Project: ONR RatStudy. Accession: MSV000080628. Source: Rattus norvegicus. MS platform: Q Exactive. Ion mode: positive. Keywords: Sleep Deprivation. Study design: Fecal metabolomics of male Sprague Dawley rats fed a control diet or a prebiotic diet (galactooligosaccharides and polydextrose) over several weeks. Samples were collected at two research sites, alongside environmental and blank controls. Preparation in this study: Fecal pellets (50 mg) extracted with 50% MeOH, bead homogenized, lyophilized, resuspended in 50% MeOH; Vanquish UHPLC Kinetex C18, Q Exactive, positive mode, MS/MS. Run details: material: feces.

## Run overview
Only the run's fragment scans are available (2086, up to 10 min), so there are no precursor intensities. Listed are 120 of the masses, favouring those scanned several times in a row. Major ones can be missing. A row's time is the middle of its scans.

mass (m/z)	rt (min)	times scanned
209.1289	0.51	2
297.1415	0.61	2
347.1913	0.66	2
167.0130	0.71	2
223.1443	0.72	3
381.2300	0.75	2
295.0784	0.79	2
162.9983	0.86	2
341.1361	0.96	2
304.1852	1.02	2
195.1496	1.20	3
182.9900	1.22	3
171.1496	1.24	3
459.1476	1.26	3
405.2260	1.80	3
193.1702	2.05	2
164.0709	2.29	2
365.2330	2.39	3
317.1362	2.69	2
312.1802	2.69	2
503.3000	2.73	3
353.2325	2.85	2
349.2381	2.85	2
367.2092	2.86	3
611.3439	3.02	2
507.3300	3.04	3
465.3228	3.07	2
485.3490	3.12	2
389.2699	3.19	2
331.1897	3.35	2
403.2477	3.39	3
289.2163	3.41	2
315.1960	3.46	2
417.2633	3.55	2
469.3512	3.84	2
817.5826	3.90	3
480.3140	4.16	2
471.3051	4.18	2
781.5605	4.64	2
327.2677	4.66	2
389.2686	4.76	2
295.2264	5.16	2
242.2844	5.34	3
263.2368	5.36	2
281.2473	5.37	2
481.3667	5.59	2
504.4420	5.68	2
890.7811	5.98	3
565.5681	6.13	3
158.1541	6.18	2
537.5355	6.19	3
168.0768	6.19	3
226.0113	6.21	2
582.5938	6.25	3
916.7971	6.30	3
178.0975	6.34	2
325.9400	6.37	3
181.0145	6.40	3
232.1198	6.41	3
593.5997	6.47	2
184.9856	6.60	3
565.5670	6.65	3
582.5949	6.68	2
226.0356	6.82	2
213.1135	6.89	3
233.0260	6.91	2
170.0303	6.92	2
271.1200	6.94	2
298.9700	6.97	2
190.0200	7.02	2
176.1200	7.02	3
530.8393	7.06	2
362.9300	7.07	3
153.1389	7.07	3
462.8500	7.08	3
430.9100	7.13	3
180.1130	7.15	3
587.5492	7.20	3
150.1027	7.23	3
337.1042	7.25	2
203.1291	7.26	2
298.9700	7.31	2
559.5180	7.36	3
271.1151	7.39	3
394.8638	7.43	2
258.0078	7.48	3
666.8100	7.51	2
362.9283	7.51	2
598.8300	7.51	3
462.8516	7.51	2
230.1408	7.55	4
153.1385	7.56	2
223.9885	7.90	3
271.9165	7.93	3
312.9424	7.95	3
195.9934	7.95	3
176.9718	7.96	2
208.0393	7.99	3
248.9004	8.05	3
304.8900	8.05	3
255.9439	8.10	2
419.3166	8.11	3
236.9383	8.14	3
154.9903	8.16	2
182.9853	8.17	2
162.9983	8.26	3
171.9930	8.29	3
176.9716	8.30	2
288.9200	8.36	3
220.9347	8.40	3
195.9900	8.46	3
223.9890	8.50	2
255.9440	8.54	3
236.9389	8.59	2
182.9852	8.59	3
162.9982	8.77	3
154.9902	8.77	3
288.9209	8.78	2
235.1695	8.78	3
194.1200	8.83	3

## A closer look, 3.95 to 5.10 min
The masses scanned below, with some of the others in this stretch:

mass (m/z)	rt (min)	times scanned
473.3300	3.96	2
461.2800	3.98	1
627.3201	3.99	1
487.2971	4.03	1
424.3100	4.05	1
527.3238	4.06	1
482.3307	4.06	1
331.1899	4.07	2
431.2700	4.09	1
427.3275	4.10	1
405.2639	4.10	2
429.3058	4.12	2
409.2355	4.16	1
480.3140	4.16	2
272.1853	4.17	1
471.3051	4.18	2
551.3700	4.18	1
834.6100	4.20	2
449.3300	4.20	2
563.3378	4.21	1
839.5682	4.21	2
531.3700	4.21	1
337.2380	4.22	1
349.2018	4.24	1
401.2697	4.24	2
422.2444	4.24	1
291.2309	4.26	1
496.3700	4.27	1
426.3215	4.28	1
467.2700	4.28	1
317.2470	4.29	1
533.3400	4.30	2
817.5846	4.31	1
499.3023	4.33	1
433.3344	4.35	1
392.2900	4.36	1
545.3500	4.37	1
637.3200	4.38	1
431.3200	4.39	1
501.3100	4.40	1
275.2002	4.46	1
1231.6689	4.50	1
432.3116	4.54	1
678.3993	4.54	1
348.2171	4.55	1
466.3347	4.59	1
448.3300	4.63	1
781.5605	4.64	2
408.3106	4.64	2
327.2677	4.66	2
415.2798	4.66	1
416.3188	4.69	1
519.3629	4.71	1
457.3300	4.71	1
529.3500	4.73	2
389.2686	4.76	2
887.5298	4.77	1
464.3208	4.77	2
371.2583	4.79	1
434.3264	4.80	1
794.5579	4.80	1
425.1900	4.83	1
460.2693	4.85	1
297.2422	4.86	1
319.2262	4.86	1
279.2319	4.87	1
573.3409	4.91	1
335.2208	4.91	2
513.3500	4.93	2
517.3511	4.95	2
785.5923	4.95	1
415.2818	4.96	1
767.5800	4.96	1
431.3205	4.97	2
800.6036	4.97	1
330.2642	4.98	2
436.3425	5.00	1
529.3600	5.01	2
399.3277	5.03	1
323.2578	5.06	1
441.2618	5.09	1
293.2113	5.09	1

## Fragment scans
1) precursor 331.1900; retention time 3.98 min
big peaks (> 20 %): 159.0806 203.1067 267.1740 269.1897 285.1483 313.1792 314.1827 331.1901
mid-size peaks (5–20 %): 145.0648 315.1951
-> The ion is C20H27O4+. Confidence 1.00.
Assigned peaks:
145.0648: C10H9O+ (loss of C10H18O3)
159.0806: C11H11O+ (loss of C9H16O3)
203.1067: C13H15O2+ (loss of C7H12O2)
267.1740: C19H23O+ (loss of CH2O2 + H2O)
269.1897: C19H25O+ (loss of CH2O3)
285.1483: C18H21O3+ (loss of C2H6O)
313.1792: C20H25O3+ (loss of H2O)
331.1901: precursor

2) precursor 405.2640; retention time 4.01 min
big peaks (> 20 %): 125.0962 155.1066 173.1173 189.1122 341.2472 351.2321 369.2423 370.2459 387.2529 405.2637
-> The ion is C24H37O5+. Confidence 0.99. Likely class: Steroids and steroid derivatives.
Assigned peaks:
125.0962: C8H13O+
155.1066: C9H15O2+
173.1173: C9H17O3+
189.1122: C9H17O4+
341.2472: C23H33O2+ (loss of CH2O2 + H2O)
351.2321: C24H31O2+ (loss of 3 H2O)
369.2423: C24H33O3+ (loss of 2 H2O)
387.2529: C24H35O4+ (loss of H2O)
405.2637: precursor

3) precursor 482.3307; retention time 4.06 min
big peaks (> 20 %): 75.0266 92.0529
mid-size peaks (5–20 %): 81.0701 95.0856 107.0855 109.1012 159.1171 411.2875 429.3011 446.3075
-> C27H48NO4S+; most likely C27H47NO4S as [M+H]+. No structure assigned. Confidence 0.94.
Assigned peaks:
75.0266: C3H7S+
81.0701: C6H9+
92.0529: C3H10NS+
95.0856: C7H11+
107.0855: C8H11+
109.1012: C8H13+
159.1171: C12H15+
429.3011: C24H45O4S+ (loss of C3H3N)
446.3075: C27H44NO2S+ (loss of 2 H2O)
Possible structures for C27H47NO4S [M+H]+ (probability):
45% CSCCNC(=O)CCC(C)C1CCC2C3C(O)CC4CC(O)CCC4(C)C3CC(O)C12C
14% CSCCNC(=O)CCC(C)C1CCC2C3C(O)C(O)C4CC(O)CCC4(C)C3CCC12C
3% CSCCNC(=O)CCC(C)C1C(O)CC2C3C(O)CC4CC(O)CCC4(C)C3CCC21C (in silico)
38% other

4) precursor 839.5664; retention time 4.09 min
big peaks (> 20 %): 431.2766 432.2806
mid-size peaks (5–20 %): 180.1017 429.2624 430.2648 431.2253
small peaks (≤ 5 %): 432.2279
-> The ion is C48H80NaO10+. Confidence 1.00.
Assigned peaks:
431.2766: C24H40NaO5+

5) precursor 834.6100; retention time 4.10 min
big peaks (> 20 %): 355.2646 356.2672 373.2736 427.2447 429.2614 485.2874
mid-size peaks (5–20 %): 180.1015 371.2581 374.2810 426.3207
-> Best ion formula, uncertain: C48H84NO10+. Confidence 0.53.
Assigned peaks:
180.1015: C10H14NO2+
355.2646: C24H35O2+
371.2581: C24H35O3+
373.2736: C24H37O3+
426.3207: C24H44NO5+
427.2447: C33H31+
429.2614: C26H37O5+

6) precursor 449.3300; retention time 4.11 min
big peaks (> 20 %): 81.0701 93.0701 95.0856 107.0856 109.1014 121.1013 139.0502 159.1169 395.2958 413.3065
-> The ion is C27H45O5+. Confidence 0.99.
Assigned peaks:
81.0701: C6H9+
93.0701: C7H9+
95.0856: C7H11+
107.0856: C8H11+
109.1014: C8H13+
121.1013: C9H13+
159.1169: C12H15+
395.2958: C27H39O2+ (loss of 3 H2O)
413.3065: C27H41O3+ (loss of 2 H2O)

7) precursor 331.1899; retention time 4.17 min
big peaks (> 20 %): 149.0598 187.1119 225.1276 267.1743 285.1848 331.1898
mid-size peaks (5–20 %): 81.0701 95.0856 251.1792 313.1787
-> The ion is C20H27O4+. Confidence 1.00.
Assigned peaks:
81.0701: C6H9+
95.0856: C7H11+
149.0598: C9H9O2+ (loss of C11H18O2)
187.1119: C13H15O+ (loss of C7H12O3)
225.1276: C16H17O+ (loss of C4H10O3)
251.1792: C19H23+ (loss of CH4O4)
267.1743: C19H23O+ (loss of CH2O2 + H2O)
285.1848: C19H25O2+ (loss of CH2O2)
313.1787: C20H25O3+ (loss of H2O)
331.1898: precursor

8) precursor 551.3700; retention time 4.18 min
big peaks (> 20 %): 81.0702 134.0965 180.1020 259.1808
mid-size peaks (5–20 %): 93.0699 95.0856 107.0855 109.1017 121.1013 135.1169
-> Small ions: 135.1169 C10H15+, 134.0965 C9H12N+, 121.1013 C9H13+, 109.1017 C8H13+, 107.0855 C8H11+, 95.0856 C7H11+, 93.0699 C7H9+, 81.0702 C6H9+. Formula candidates: C30H51N2O7+ 0.35.

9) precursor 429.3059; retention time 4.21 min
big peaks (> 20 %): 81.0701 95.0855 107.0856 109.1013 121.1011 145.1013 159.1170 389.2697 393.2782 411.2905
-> Small ions: 159.1170 C12H15+, 145.1013 C11H13+, 121.1011 C9H13+, 109.1013 C8H13+, 107.0856 C8H11+, 95.0855 C7H11+, 81.0701 C6H9+.

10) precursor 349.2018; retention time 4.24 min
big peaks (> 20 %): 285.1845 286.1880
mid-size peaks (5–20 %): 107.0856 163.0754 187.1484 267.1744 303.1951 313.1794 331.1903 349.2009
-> The ion is C20H29O5+. Confidence 1.00.
Assigned peaks:
107.0856: C8H11+
163.0754: C10H11O2+ (loss of C10H18O3)
187.1484: C14H19+ (loss of C6H10O5)
267.1744: C19H23O+
285.1845: C19H25O2+ (loss of CH2O2 + H2O)
303.1951: C19H27O3+ (loss of CH2O2)
313.1794: C20H25O3+ (loss of 2 H2O)
331.1903: C20H27O4+ (loss of H2O)
349.2009: precursor

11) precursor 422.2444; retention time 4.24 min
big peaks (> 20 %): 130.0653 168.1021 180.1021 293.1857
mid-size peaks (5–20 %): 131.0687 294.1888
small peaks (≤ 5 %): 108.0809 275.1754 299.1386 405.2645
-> C25H32N3O3+; most likely C25H31N3O3 as [M+H]+. No structure assigned. Confidence 0.90.
Assigned peaks:
108.0809: C7H10N+
130.0653: C9H8N+
168.1021: C9H14NO2+
180.1021: C10H14NO2+
293.1857: C16H25N2O3+ (loss of C9H7N)
299.1386: C17H19N2O3+ (loss of C8H13N)

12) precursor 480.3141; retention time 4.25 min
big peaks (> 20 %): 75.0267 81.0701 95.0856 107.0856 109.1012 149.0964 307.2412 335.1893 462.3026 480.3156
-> Best ion formula, uncertain: C27H46NO4S+. Confidence 0.70.
Assigned peaks:
75.0267: C3H7S+
81.0701: C6H9+
95.0856: C7H11+
107.0856: C8H11+
109.1012: C8H13+
149.0964: C10H13O+
462.3026: C27H44NO3S+ (loss of H2O)
480.3156: precursor
Possible structures for C27H45NO4S [M+H]+ (probability):
10% CSCCNC(=O)CCC(C)C1CCC2C3C(=O)C(O)C4CC(O)CCC4(C)C3CCC12C (in silico)
90% other

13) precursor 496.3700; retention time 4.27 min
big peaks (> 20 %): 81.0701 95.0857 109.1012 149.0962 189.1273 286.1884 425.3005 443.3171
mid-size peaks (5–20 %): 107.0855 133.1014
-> Small ions: 133.1014 C10H13+, 109.1012 C8H13+, 107.0855 C8H11+, 95.0857 C7H11+, 81.0701 C6H9+.

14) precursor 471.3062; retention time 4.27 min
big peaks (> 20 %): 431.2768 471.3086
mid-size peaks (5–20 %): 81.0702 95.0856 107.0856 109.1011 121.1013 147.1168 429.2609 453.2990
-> C27H44NaO5+; most likely C27H44O5 as [M+Na]+. No structure assigned. Confidence 0.98.
Assigned peaks:
81.0702: C6H9+
95.0856: C7H11+
107.0856: C8H11+
109.1011: C8H13+
121.1013: C9H13+
147.1168: C11H15+
429.2609: C24H38NaO5+ (loss of C3H6)
431.2768: C24H40NaO5+ (loss of C3H4)
453.2990: C27H42NaO4+ (loss of H2O)
471.3086: precursor

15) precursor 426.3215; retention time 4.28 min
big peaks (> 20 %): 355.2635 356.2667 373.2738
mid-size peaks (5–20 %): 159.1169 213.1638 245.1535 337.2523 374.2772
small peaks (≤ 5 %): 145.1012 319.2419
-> [M+NH4]+ of cholic acid (C24H40O5); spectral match. CC(CCC(=O)O)C1CCC2C3C(O)CC4CC(O)CCC4(C)C3CC(O)C12C.
Assigned peaks:
145.1012: C11H13+
159.1169: C12H15+
213.1638: C16H21+
337.2523: C24H33O+
355.2635: C24H35O2+
373.2738: C24H37O3+ (loss of 2 H2O + NH3)

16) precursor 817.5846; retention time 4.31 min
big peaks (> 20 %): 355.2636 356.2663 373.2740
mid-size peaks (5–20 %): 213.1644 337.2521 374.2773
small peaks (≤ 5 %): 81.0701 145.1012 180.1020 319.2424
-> Comes out with scan 15, and the two masses fit one molecule, C24H40O5, as [M+NH4]+ there and [2M+H]+ here. The ion is then C48H81O10+.
Assigned peaks:
213.1644: C16H21+
337.2521: C24H33O+
355.2636: C24H35O2+
373.2740: C24H37O3+

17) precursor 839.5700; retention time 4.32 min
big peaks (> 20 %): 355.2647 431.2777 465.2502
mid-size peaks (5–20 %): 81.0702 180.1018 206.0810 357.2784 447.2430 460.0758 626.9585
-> Elutes with scan 15, and the two masses fit one molecule, C24H40O5, as [M+NH4]+ there and [2M+Na]+ here. So this ion is probably C48H80NaO10+.
Assigned peaks:
81.0702: C6H9+
355.2647: C24H35O2+
465.2502: C25H37O8+

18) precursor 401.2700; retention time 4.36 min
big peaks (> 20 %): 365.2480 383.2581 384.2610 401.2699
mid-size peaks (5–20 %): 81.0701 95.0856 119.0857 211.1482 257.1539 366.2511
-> The ion is C25H37O4+. Confidence 0.99.
Assigned peaks:
81.0701: C6H9+
95.0856: C7H11+
119.0857: C9H11+
211.1482: C16H19+ (loss of C9H18O4)
257.1539: C17H21O2+ (loss of C8H16O2)
365.2480: C25H33O2+ (loss of 2 H2O)
383.2581: C25H35O3+ (loss of H2O)
401.2699: precursor

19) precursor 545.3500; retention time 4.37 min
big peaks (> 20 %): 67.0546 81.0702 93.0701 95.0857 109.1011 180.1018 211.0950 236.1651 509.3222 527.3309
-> Best ion formula, uncertain: C32H49O7+. This scan alone may not settle the call. Confidence 0.62.
Assigned peaks:
67.0546: C5H7+
81.0702: C6H9+
93.0701: C7H9+
95.0857: C7H11+
109.1011: C8H13+

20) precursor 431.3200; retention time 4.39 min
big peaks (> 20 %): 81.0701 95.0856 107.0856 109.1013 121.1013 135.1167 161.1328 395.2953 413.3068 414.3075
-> Small ions: 161.1328 C12H17+, 135.1167 C10H15+, 121.1013 C9H13+, 109.1013 C8H13+, 107.0856 C8H11+, 95.0856 C7H11+, 81.0701 C6H9+. Formula candidates: C24H47O4S+ 0.20.

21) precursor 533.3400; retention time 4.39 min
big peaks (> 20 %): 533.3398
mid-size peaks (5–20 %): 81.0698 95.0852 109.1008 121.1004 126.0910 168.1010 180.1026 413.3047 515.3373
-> Small ions: 121.1004 C9H13+, 109.1008 C8H13+, 95.0852 C7H11+, 81.0698 C6H9+.

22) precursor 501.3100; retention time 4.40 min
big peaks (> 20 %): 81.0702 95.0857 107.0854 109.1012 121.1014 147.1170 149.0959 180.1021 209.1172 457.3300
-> Small ions: 147.1170 C11H15+, 121.1014 C9H13+, 109.1012 C8H13+, 107.0854 C8H11+, 95.0857 C7H11+, 81.0702 C6H9+.

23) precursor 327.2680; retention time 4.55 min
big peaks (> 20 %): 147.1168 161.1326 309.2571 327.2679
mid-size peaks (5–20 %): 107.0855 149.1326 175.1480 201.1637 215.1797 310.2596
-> The ion is C23H35O+. Confidence 1.00.
Assigned peaks:
107.0855: C8H11+
147.1168: C11H15+ (loss of C12H20O)
149.1326: C11H17+ (loss of C12H18O)
161.1326: C12H17+ (loss of C11H18O)
175.1480: C13H19+ (loss of C10H16O)
201.1637: C15H21+ (loss of C8H14O)
215.1797: C16H23+ (loss of C7H12O)
309.2571: C23H33+ (loss of H2O)
327.2679: precursor

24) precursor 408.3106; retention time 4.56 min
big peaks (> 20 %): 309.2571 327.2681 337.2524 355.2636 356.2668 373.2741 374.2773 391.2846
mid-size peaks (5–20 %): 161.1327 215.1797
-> Tentatively 12-Ketolithocholic acid, CC(CCC(=O)O)C1CCC2C3CCC4CC(O)CCC4(C)C3CC(=O)C12C (C24H38O4, [M+NH4]+). Confidence 0.57.
Assigned peaks:
161.1327: C12H17+
215.1797: C16H23+ (loss of C8H19NO4)
309.2571: C23H33+
327.2681: C23H35O+
337.2524: C24H33O+
355.2636: C24H35O2+ (loss of 2 H2O + NH3)
373.2741: C24H37O3+ (loss of H2O + NH3)
391.2846: C24H39O4+ (loss of NH3)
Possible structures for C24H38O4 [M+NH4]+ (probability):
57% 12-Ketolithocholic acid, CC(CCC(=O)O)C1CCC2C3CCC4CC(O)CCC4(C)C3CC(=O)C12C
7% 7beta-Hydroxy-12-oxo-5beta-cholan-24-oic Acid, CC(CCC(=O)O)C1CCC2C3C(O)CC4CCCCC4(C)C3CC(=O)C12C
6% 3a,7k-chenodeoxy-cholic-acid, CC(CCC(=O)O)C1CCC2C3C(=O)CC4CC(O)CCC4(C)C3CCC12C
30% other

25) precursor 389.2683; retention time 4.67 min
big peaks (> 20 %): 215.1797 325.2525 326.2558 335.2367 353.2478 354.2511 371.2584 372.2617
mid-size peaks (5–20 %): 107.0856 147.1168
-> The ion is C24H37O4+. Confidence 1.00.
Assigned peaks:
107.0856: C8H11+
147.1168: C11H15+
215.1797: C16H23+ (loss of C8H14O4)
325.2525: C23H33O+ (loss of CH2O2 + H2O)
335.2367: C24H31O+ (loss of 3 H2O)
353.2478: C24H33O2+ (loss of 2 H2O)
371.2584: C24H35O3+ (loss of H2O)

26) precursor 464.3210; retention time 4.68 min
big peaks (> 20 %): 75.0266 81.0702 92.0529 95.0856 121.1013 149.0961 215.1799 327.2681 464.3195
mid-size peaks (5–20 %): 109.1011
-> Best ion formula, uncertain: C27H46NO3S+. Confidence 0.72.
Assigned peaks:
75.0266: C3H7S+
81.0702: C6H9+
92.0529: C3H10NS+
95.0856: C7H11+
109.1011: C8H13+
121.1013: C9H13+
149.0961: C10H13O+
215.1799: C16H23+
327.2681: C23H35O+ (loss of C4H11NO2S)
464.3195: precursor
Possible structures for C27H45NO3S [M+H]+ (probability):
12% CSCCNC(=O)CCC(C)C1CCC2C3CCC4CC(O)CCC4(C)C3CC(=O)C12C (in silico)
88% other

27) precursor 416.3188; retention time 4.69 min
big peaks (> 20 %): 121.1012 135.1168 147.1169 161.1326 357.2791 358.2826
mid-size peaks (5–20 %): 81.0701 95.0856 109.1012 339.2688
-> The ion is C26H42NO3+. Confidence 0.96.
Assigned peaks:
81.0701: C6H9+
95.0856: C7H11+
109.1012: C8H13+
121.1012: C9H13+
135.1168: C10H15+
147.1169: C11H15+
161.1326: C12H17+
339.2688: C24H35O+ (loss of C2H7NO2)
357.2791: C24H37O2+ (loss of C2H5NO)

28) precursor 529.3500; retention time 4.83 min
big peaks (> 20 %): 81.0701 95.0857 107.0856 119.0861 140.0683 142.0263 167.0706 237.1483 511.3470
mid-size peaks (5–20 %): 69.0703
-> Small ions: 119.0861 C9H11+, 107.0856 C8H11+, 95.0857 C7H11+, 81.0701 C6H9+, 69.0703 C5H9+.

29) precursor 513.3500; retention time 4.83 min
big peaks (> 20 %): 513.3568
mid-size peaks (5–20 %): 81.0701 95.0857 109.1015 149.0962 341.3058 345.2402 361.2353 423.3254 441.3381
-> Small ions: 109.1015 C8H13+, 95.0857 C7H11+, 81.0701 C6H9+.

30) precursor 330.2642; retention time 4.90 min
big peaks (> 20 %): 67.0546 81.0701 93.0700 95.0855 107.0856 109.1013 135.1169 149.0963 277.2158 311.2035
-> C18H36NO4+; most likely C18H32O4 as [M+NH4]+. No structure assigned. Confidence 0.92.
Assigned peaks:
67.0546: C5H7+
81.0701: C6H9+
93.0700: C7H9+
95.0855: C7H11+
107.0856: C8H11+
109.1013: C8H13+
135.1169: C10H15+
149.0963: C10H13O+
277.2158: C18H29O2+ (loss of 2 H2O + NH3)

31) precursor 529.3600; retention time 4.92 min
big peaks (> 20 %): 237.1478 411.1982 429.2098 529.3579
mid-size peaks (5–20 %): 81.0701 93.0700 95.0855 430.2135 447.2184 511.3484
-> Losses from the precursor: H2O to 511.3484. Small ions: 95.0855 C7H11+, 93.0700 C7H9+, 81.0701 C6H9+.

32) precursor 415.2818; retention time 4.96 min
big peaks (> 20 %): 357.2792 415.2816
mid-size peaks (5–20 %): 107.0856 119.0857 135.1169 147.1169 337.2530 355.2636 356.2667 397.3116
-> Likely ChenoDeoxyCholic acid, CC(CCC(=O)O)C1CCC2C3C(O)CC4CC(O)CCC4(C)C3CCC12C or a close isomer (C24H40O4, [M+Na]+). Confidence 0.84.
Assigned peaks:
107.0856: C8H11+
119.0857: C9H11+
135.1169: C10H15+
147.1169: C11H15+
337.2530: C24H33O+
355.2636: C24H35O2+
357.2792: C24H37O2+
415.2816: precursor

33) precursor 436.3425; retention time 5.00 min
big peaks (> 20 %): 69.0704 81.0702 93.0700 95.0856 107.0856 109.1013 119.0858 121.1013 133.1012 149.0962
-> Formula candidates: C26H46NO4+ 0.85. The first would be C26H45NO4 as [M+H]+. Under C26H46NO4+: assigned product ions: 149.0962 C10H13O+, 133.1012 C10H13+, 121.1013 C9H13+, 119.0858 C9H11+, 109.1013 C8H13+, 107.0856 C8H11+, 95.0856 C7H11+, 93.0700 C7H9+, 81.0702 C6H9+, 69.0704 C5H9+.

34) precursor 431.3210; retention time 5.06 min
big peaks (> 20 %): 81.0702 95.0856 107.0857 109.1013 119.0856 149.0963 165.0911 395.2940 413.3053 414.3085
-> Small ions: 119.0856 C9H11+, 109.1013 C8H13+, 107.0857 C8H11+, 95.0856 C7H11+, 81.0702 C6H9+.

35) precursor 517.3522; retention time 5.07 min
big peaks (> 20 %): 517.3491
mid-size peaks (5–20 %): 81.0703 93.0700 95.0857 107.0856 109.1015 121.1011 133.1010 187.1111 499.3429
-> Best ion formula, uncertain: C29H50NaO6+. This scan alone may not settle the call. Confidence 0.72.
Assigned peaks:
81.0703: C6H9+
93.0700: C7H9+
95.0857: C7H11+
107.0856: C8H11+
109.1015: C8H13+
121.1011: C9H13+
133.1010: C10H13+
187.1111: C13H15O+
499.3429: C29H48NaO5+ (loss of H2O)
517.3491: precursor

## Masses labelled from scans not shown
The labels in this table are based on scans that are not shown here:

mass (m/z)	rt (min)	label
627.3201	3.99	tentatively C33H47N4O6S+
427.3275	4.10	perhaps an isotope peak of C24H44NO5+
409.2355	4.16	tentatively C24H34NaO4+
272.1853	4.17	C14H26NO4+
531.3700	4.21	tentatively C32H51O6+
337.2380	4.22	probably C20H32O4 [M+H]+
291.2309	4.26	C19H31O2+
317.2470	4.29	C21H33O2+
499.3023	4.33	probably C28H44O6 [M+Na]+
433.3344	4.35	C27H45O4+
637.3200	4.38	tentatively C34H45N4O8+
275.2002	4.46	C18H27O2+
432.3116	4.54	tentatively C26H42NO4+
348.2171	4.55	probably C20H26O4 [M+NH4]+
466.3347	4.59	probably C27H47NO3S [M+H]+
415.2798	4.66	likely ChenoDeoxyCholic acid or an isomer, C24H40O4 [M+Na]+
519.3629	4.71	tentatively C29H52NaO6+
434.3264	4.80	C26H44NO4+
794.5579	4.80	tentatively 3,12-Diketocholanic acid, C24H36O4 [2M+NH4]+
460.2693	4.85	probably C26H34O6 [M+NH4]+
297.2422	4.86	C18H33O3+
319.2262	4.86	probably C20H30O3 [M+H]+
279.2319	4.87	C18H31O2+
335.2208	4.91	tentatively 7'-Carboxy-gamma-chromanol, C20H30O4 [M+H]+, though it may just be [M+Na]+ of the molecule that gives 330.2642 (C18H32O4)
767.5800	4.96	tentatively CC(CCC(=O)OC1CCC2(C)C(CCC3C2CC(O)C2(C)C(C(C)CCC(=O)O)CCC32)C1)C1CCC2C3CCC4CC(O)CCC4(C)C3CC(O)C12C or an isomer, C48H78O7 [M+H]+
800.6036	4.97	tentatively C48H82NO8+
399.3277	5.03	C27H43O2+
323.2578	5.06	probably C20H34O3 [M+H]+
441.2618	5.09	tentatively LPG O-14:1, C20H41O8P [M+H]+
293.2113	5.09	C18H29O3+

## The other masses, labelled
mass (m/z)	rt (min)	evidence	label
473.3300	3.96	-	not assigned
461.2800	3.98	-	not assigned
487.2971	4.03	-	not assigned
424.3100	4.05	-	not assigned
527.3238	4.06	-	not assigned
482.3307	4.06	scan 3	probably C27H47NO4S [M+H]+
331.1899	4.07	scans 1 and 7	C20H27O4+
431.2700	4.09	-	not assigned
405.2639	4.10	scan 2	C24H37O5+
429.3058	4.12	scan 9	not assigned
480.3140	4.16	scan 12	tentatively C27H46NO4S+
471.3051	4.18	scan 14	probably C27H44O5 [M+Na]+
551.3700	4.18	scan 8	not assigned
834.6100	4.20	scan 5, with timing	probably [2M+NH4]+ of the molecule that gives 426.3215 (putatively cholic acid)
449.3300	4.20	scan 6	C27H45O5+
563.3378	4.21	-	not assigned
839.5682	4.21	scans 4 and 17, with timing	probably [2M+Na]+ of the molecule that gives 426.3215 (putatively cholic acid)
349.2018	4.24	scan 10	C20H29O5+
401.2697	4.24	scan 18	C25H37O4+
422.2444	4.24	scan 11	probably C25H31N3O3 [M+H]+
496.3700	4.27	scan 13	not assigned
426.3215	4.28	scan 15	putatively cholic acid, C24H40O5 [M+NH4]+
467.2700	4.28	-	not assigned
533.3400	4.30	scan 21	not assigned
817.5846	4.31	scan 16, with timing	probably [2M+H]+ of the molecule that gives 426.3215 (putatively cholic acid)
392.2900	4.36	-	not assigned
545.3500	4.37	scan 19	tentatively C32H49O7+
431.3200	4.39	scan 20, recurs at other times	not assigned (perhaps background, or a peak's tail)
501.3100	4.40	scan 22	not assigned
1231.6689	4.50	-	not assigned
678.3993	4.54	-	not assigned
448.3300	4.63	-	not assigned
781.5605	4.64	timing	probably [2M+H]+ of the molecule that gives 408.3106 (tentatively 12-Ketolithocholic acid)
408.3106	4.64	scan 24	tentatively 12-Ketolithocholic acid, C24H38O4 [M+NH4]+
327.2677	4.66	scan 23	C23H35O+
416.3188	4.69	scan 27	C26H42NO3+
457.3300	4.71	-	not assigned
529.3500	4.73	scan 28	not assigned
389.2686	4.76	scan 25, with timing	probably [M+H]+ of the molecule that gives 794.5579 (tentatively 3,12-Diketocholanic acid)
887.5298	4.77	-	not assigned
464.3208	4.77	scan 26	tentatively C27H46NO3S+
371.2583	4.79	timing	probably [M+H-H2O]+ of the molecule that gives 794.5579 (tentatively 3,12-Diketocholanic acid)
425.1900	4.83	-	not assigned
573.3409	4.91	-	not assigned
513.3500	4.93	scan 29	not assigned
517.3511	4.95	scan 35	tentatively C29H50NaO6+
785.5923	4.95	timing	probably [2M+H]+ of the molecule that gives 415.2818 (likely ChenoDeoxyCholic acid or an isomer)
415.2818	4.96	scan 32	likely ChenoDeoxyCholic acid or an isomer, C24H40O4 [M+Na]+
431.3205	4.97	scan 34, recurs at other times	not assigned (perhaps background, or a peak's tail)
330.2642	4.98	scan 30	probably C18H32O4 [M+NH4]+
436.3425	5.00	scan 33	not assigned
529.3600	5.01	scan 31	not assigned

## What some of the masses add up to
- At 4.28 min, 4 masses probably come from one molecule, putatively cholic acid (C24H40O5): 426.3215 [M+NH4]+, 817.5846 [2M+H]+, 839.5682 [2M+Na]+ and 834.6100 [2M+NH4]+.
- At 4.64 min, 2 masses probably come from one molecule, tentatively 12-Ketolithocholic acid (C24H38O4): 408.3106 [M+NH4]+ and 781.5605 [2M+H]+.
- At 4.80 min, 3 masses probably come from one molecule, tentatively 3,12-Diketocholanic acid (C24H36O4): 794.5579 [2M+NH4]+, 389.2686 [M+H]+ and 371.2583 [M+H-H2O]+.
- At 4.96 min, 2 masses probably come from one molecule, likely ChenoDeoxyCholic acid or an isomer (C24H40O4): 415.2818 [M+Na]+ and 785.5923 [2M+H]+.